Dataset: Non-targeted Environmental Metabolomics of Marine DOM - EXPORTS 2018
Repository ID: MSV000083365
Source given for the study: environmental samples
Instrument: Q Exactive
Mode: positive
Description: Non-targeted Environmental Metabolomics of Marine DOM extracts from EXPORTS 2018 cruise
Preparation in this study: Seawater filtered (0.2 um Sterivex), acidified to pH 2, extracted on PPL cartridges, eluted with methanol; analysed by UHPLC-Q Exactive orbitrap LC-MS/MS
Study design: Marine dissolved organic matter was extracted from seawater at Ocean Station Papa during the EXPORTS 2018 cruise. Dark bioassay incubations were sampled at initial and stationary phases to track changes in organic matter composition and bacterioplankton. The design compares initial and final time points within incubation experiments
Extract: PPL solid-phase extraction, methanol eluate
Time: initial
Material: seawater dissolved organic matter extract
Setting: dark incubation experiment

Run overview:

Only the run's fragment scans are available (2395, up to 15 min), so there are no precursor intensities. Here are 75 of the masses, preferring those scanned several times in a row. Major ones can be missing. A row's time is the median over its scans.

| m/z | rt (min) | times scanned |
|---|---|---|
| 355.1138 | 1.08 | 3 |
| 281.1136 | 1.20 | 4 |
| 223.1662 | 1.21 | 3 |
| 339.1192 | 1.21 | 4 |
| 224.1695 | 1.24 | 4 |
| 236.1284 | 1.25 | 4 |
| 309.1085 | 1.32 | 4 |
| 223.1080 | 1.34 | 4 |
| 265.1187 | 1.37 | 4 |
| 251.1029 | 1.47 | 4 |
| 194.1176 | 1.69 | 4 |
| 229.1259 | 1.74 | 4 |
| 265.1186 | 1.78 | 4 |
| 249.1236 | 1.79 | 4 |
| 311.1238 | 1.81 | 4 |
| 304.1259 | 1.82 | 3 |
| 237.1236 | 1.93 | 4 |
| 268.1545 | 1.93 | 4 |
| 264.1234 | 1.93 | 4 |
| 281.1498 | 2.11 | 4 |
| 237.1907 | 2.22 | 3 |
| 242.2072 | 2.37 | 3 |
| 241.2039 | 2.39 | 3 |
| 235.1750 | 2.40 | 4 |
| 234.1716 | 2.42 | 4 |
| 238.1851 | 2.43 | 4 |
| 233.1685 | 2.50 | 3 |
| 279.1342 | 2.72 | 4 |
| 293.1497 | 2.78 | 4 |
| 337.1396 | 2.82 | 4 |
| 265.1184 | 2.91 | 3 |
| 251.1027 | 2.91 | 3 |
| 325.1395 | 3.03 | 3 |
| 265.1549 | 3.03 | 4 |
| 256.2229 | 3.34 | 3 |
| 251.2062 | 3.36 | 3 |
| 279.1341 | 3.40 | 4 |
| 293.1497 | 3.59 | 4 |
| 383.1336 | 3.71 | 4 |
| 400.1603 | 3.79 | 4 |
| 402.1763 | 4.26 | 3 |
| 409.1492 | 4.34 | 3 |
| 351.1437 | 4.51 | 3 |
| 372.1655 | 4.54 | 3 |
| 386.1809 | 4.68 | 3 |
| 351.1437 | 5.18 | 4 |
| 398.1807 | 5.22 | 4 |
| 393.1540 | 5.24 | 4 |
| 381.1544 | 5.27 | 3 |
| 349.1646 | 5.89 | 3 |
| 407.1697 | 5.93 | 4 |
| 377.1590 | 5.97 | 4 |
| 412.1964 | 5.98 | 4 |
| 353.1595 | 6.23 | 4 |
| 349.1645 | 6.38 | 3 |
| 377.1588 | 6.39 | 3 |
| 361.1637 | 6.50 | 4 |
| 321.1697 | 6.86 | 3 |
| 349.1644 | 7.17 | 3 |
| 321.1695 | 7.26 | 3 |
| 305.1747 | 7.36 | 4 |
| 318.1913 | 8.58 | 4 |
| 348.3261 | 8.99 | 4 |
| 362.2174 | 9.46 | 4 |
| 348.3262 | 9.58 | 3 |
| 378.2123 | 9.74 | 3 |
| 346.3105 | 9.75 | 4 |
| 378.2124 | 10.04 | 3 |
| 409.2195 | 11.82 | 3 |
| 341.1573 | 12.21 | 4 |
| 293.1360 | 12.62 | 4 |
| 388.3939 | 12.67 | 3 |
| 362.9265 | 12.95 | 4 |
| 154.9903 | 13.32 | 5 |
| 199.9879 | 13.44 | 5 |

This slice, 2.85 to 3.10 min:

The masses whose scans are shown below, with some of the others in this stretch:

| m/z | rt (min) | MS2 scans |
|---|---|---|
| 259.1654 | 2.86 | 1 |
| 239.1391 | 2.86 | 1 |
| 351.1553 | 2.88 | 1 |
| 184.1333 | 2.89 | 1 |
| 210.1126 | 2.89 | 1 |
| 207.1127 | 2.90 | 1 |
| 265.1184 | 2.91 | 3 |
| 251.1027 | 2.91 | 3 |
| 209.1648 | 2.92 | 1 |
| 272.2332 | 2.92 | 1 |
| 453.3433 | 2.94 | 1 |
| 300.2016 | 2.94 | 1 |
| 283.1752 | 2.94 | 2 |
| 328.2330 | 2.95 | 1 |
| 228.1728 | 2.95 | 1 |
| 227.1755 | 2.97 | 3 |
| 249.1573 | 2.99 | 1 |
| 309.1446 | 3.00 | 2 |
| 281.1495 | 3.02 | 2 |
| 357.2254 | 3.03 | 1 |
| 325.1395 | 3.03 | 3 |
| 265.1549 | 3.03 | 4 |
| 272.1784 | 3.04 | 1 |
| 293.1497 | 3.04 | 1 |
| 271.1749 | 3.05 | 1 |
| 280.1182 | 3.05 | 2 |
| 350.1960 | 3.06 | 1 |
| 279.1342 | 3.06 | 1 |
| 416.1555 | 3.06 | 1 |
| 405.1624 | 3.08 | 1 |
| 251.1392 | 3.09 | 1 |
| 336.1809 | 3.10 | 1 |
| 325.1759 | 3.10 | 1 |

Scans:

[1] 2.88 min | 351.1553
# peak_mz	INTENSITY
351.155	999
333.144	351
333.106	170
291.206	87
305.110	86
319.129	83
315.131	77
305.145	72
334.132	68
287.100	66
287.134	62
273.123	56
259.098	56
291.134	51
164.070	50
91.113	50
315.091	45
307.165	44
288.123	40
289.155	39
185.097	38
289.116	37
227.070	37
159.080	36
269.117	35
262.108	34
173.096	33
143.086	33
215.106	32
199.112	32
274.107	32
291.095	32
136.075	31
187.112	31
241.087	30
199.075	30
Best ion formula, uncertain: C17H23N2O6+. This scan alone may not settle the call. (p = 0.83).
Peak formulas, by exact mass: 136.075 C8H10NO+ | 143.086 C11H11+ | 159.080 C11H11O+ (C6H12N2O5 lost) | 164.070 C9H10NO2+ (C8H13NO4 lost) | 173.096 C12H13O+ (C5H10N2O5 lost) | 185.097 C13H13O+ (C4H10N2O5 lost) | 187.112 C13H15O+ (C4H8N2O5 lost) | 199.075 C13H11O2+ (C4H12N2O4 lost) | 199.112 C14H15O+ (C3H8N2O5 lost) | 215.106 C14H15O2+ (C3H8N2O4 lost) | 227.070 C14H11O3+ | 241.087 C15H13O3+ | 259.098 C15H15O4+ (C2H8N2O2 lost) | 262.108 C14H16NO4+ (C3H7NO2 lost) | 273.123 C15H17N2O3+ (C2H6O3 lost) | 274.107 C15H16NO4+ (C2H7NO2 lost) | 288.123 C16H18NO4+ (CH5NO2 lost) | 289.155 C16H21N2O3+ (CH2O3 lost) | 291.134 C15H19N2O4+ (C2H4O2 lost) | 307.165 C16H23N2O4+ (CO2 lost) | 319.129 C16H19N2O5+ (CH4O lost) | 333.144 C17H21N2O5+ (H2O lost) | 351.155 C17H23N2O6+ precursor

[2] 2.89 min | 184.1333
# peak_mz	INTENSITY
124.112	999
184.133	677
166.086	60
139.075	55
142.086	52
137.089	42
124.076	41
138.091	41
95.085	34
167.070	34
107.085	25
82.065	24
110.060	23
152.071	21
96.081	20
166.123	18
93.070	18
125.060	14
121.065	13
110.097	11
Composition C10H18NO2+; not identified further. (p = 1.00).
Peak formulas, by exact mass: 124.076 C7H10NO+ (C3H8O lost) | 124.112 C8H14N+ (C2H4O2 lost) | 138.091 C8H12NO+ (C2H6O lost) | 139.075 C8H11O2+ (C2H7N lost) | 142.086 C7H12NO2+ (C3H6 lost) | 184.133 C10H18NO2+ precursor

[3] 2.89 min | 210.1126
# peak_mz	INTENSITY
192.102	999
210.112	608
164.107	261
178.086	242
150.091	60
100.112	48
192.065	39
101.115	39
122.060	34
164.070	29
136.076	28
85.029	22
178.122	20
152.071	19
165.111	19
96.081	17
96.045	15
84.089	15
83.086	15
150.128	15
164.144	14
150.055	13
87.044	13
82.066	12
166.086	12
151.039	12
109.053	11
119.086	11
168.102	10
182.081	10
Ion C11H16NO3+, likely [M+H]+ of C11H15NO3; structure open. (p = 0.95).
Peak formulas, by exact mass: 150.091 C9H12NO+ (C2H4O2 lost) | 164.107 C10H14NO+ (CH2O2 lost) | 178.086 C10H12NO2+ (CH4O lost) | 192.102 C11H14NO2+ (H2O lost) | 210.112 C11H16NO3+ precursor

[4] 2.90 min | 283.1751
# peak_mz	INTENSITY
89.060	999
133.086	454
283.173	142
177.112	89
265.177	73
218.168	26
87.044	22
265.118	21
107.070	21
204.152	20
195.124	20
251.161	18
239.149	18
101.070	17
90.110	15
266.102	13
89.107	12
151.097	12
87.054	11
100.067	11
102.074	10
Hexaethylene glycol, C12H26O7, [M+H]+, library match (level 2). SMILES OCCOCCOCCOCCOCCOCCO.
Peak formulas, by exact mass: 87.044 C4H7O2+ | 89.060 C4H9O2+ (piece *CCOCCO) | 133.086 C6H13O3+ (piece *CCOCCOCCO) | 151.097 C6H15O4+ (piece *OCCOCCOCCO) | 177.112 C8H17O4+ (piece *CCOCCOCCOCCO) | 239.149 C10H23O6+ (C2H4O lost) | 283.173 C12H27O7+ precursor

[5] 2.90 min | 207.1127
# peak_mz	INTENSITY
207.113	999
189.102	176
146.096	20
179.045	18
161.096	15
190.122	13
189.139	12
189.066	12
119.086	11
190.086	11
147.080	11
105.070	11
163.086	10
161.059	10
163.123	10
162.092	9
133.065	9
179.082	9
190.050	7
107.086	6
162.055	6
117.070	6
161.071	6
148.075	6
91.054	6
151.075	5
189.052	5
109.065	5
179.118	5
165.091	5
Composition C11H15N2O2+; not identified further. (p = 0.99).
Peak formulas, by exact mass: 105.070 C8H9+ (C3H6N2O2 lost) | 119.086 C9H11+ (C2H4N2O2 lost) | 133.065 C9H9O+ (C2H6N2O lost) | 146.096 C10H12N+ (CH3NO2 lost) | 147.080 C10H11O+ (CH4N2O lost) | 161.059 C10H9O2+ (CH6N2 lost) | 162.092 C10H12NO+ (CH3NO lost) | 163.086 C9H11N2O+ (C2H4O lost) | 163.123 C10H15N2+ (CO2 lost) | 179.082 C9H11N2O2+ (C2H4 lost) | 189.102 C11H13N2O+ (H2O lost) | 190.086 C11H12NO2+ (NH3 lost) | 207.113 C11H15N2O2+ precursor

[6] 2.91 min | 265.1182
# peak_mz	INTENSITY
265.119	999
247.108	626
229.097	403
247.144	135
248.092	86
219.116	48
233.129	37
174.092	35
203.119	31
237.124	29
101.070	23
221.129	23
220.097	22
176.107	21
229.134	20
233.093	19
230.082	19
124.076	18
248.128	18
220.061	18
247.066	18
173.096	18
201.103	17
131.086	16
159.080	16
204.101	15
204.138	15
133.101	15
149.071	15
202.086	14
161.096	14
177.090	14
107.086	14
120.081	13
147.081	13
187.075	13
Composition C13H17N2O4+; not identified further. (p = 0.99).
Peak formulas, by exact mass: 174.092 C11H12NO+ (C2H5NO3 lost) | 203.119 C12H15N2O+ (CH2O3 lost) | 229.097 C13H13N2O2+ (2 H2O lost) | 237.124 C12H17N2O3+ (CO lost) | 247.108 C13H15N2O3+ (H2O lost) | 248.092 C13H14NO4+ (NH3 lost) | 265.119 C13H17N2O4+ precursor

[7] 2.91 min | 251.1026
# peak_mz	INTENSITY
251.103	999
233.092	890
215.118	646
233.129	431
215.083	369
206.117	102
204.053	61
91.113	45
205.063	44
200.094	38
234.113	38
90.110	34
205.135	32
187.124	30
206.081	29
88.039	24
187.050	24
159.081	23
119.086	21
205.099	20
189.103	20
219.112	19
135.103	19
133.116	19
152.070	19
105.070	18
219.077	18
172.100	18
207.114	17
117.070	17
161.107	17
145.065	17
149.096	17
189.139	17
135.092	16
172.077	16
Best ion formula, uncertain: C12H15N2O4+. (p = 0.64).
Peak formulas, by exact mass: 215.083 C12H11N2O2+ (2 H2O lost) | 233.092 C12H13N2O3+ (H2O lost) | 251.103 C12H15N2O4+ precursor

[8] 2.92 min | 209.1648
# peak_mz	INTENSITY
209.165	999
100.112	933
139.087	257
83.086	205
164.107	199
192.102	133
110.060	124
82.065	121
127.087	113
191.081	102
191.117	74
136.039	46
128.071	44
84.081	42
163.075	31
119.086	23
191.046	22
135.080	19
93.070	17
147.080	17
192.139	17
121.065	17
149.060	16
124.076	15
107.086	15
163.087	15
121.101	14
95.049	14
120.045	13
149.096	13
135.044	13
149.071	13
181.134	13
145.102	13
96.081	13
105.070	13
Composition C12H21N2O+; not identified further. Possibly formed in the source. (p = 0.96).
Peak formulas, by exact mass: 82.065 C5H8N+ (C7H13NO lost) | 83.086 C6H11+ (C6H10N2O lost) | 84.081 C5H10N+ (C7H11NO lost) | 100.112 C6H14N+ (C6H7NO lost) | 110.060 C6H8NO+ (C6H13N lost) | 127.087 C6H11N2O+ (C6H10 lost) | 139.087 C7H11N2O+ (C5H10 lost) | 164.107 C10H14NO+ (C2H7N lost) | 209.165 C12H21N2O+ precursor

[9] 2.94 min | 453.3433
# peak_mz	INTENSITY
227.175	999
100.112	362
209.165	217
Composition C24H45N4O4+; not identified further. (p = 0.91).
Peak formulas, by exact mass: 100.112 C6H14N+ | 209.165 C12H21N2O+ | 227.175 C12H23N2O2+

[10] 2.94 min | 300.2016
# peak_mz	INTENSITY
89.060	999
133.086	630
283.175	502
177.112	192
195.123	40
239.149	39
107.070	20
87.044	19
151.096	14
Appears at about the same time as scan 4, and together they fit one molecule, C12H26O7, as [M+H]+ there and [M+NH4]+ here. [M+NH4]+ of C12H26O7: Hexaethylene glycol, OCCOCCOCCOCCOCCOCCO. (p = 0.95). Likely class: Organooxygen compounds.
Ranked candidates for C12H26O7 [M+NH4]+: 0.95 Hexaethylene glycol, OCCOCCOCCOCCOCCOCCO | 0.05 other
Peak formulas, by exact mass: 89.060 C4H9O2+ (piece *CCOCCO) | 133.086 C6H13O3+ (piece *CCOCCOCCO) | 195.123 C8H19O5+ (piece *OCCOCCOCCOCCO) | 283.175 C12H27O7+ (NH3 lost)

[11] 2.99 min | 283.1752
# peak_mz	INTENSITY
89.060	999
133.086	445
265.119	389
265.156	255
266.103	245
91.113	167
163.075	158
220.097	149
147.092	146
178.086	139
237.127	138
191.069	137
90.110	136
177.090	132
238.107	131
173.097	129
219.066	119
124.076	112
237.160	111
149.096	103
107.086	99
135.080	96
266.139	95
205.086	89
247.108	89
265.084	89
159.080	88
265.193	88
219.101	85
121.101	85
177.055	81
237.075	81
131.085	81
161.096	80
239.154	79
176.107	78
By mass alone: 147.092 C9H11N2+, 133.086 C6H13O3+, 124.076 C7H10NO+, 89.060 C4H9O2+.

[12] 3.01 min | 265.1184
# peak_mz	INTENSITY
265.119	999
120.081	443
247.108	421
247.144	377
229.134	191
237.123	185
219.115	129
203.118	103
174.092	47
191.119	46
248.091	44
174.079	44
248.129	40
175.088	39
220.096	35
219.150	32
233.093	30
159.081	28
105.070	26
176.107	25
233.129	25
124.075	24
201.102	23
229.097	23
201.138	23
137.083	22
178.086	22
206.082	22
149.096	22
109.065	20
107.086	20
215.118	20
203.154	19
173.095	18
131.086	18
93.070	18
Composition C13H17N2O4+; not identified further. (p = 0.99).
Peak formulas, by exact mass: 93.070 C7H9+ (C6H8N2O4 lost) | 105.070 C8H9+ (C5H8N2O4 lost) | 107.086 C8H11+ (C5H6N2O4 lost) | 109.065 C7H9O+ (C6H8N2O3 lost) | 120.081 C8H10N+ (C5H7NO4 lost) | 124.075 C7H10NO+ (C6H7NO3 lost) | 131.086 C10H11+ (C3H6N2O4 lost) | 149.096 C10H13O+ (C3H4N2O3 lost) | 159.081 C11H11O+ (C2H6N2O3 lost) | 173.095 C12H13O+ (CH4N2O3 lost) | 174.092 C11H12NO+ (C2H5NO3 lost) | 176.107 C11H14NO+ (C2H3NO3 lost) | 178.086 C10H12NO2+ (C3H5NO2 lost) | 191.119 C11H15N2O+ (C2H2O3 lost) | 201.102 C12H13N2O+ (CH2O2 + H2O lost) | 203.118 C12H15N2O+ (CH2O3 lost) | 206.082 C11H12NO3+ (C2H5NO lost) | 220.096 C12H14NO3+ (CH3NO lost) | 229.097 C13H13N2O2+ (2 H2O lost) | 233.093 C12H13N2O3+ (CH4O lost) | 237.123 C12H17N2O3+ (CO lost) | 247.108 C13H15N2O3+ (H2O lost) | 248.091 C13H14NO4+ (NH3 lost) | 265.119 C13H17N2O4+ precursor

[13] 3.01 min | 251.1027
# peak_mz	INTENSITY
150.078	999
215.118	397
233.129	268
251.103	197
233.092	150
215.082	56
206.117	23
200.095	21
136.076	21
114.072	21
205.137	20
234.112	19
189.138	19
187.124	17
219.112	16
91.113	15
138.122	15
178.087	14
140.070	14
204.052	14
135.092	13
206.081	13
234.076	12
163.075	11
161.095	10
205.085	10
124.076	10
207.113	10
Best ion formula, uncertain: C12H15N2O4+.

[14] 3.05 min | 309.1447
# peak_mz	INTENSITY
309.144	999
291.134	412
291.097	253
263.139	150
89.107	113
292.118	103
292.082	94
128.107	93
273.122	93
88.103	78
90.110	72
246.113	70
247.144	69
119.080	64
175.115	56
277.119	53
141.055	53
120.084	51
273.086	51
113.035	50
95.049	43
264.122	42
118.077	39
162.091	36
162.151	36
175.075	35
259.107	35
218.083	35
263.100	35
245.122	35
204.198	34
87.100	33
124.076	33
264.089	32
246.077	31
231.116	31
Composition C15H21N2O5+; not identified further. (p = 0.99).
Peak formulas, by exact mass: 89.107 C4H13N2+ | 95.049 C6H7O+ | 113.035 C4H5N2O2+ (C11H16O3 lost) | 124.076 C7H10NO+ (C8H11NO4 lost) | 128.107 C7H14NO+ (C8H7NO4 lost) | 141.055 C7H9O3+ (C8H12N2O2 lost) | 162.091 C10H12NO+ (C5H9NO4 lost) | 175.075 C11H11O2+ (C4H10N2O3 lost) | 246.077 C13H12NO4+ | 246.113 C14H16NO3+ (CH5NO2 lost) | 247.144 C14H19N2O2+ (CH2O3 lost) | 259.107 C14H15N2O3+ | 263.139 C14H19N2O3+ (CH2O2 lost) | 277.119 C14H17N2O4+ (CH4O lost) | 291.134 C15H19N2O4+ (H2O lost) | 292.118 C15H18NO5+ (NH3 lost) | 309.144 C15H21N2O5+ precursor

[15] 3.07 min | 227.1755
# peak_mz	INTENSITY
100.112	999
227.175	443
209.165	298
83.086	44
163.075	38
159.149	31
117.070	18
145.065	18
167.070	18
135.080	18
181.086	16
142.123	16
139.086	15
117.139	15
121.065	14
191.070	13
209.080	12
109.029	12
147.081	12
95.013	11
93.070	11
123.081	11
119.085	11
Composition C12H23N2O2+; not identified further. (p = 1.00).
Peak formulas, by exact mass: 83.086 C6H11+ (C6H12N2O2 lost) | 100.112 C6H14N+ (C6H9NO2 lost) | 209.165 C12H21N2O+ (H2O lost) | 227.175 C12H23N2O2+ precursor

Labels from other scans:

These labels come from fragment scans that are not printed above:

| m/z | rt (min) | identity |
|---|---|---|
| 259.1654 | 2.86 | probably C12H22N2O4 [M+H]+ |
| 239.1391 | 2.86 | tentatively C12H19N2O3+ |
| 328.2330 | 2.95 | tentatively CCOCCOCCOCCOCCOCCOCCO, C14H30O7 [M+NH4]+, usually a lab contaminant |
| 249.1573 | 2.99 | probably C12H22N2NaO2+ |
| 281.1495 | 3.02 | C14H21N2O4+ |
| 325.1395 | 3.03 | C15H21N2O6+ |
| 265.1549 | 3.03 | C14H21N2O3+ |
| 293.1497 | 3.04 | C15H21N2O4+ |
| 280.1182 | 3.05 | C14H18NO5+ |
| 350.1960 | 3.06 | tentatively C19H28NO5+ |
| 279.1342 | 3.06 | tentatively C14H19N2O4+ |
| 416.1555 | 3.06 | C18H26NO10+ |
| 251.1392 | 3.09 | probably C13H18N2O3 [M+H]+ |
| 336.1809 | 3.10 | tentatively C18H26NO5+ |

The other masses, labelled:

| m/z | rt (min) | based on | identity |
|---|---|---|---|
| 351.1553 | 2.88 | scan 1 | tentatively C17H23N2O6+ |
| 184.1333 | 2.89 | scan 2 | C10H18NO2+ |
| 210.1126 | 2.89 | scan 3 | probably C11H15NO3 [M+H]+ |
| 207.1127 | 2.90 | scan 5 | C11H15N2O2+ |
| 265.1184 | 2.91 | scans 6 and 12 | C13H17N2O4+ |
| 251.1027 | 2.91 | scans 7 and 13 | tentatively C12H15N2O4+ |
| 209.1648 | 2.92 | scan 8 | C12H21N2O+ |
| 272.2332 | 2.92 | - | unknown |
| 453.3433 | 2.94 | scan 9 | C24H45N4O4+ |
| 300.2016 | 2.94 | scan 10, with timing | probably [M+NH4]+ of the molecule that gives 283.1752 (putatively Hexaethylene glycol), usually a lab contaminant |
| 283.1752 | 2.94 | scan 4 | putatively Hexaethylene glycol, C12H26O7 [M+H]+, usually a lab contaminant |
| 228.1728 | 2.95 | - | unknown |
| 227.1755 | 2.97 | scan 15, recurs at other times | C12H23N2O2+ (perhaps background, or a peak's tail) |
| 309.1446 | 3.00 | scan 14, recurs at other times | C15H21N2O5+ (perhaps background, or a peak's tail) |
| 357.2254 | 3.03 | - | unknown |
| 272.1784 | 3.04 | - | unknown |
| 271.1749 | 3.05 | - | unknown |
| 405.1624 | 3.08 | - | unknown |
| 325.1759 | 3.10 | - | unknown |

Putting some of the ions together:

- At 2.94 min, 2 masses probably come from one molecule, putatively Hexaethylene glycol (C12H26O7), usually a lab contaminant: 283.1752 [M+H]+ and 300.2016 [M+NH4]+.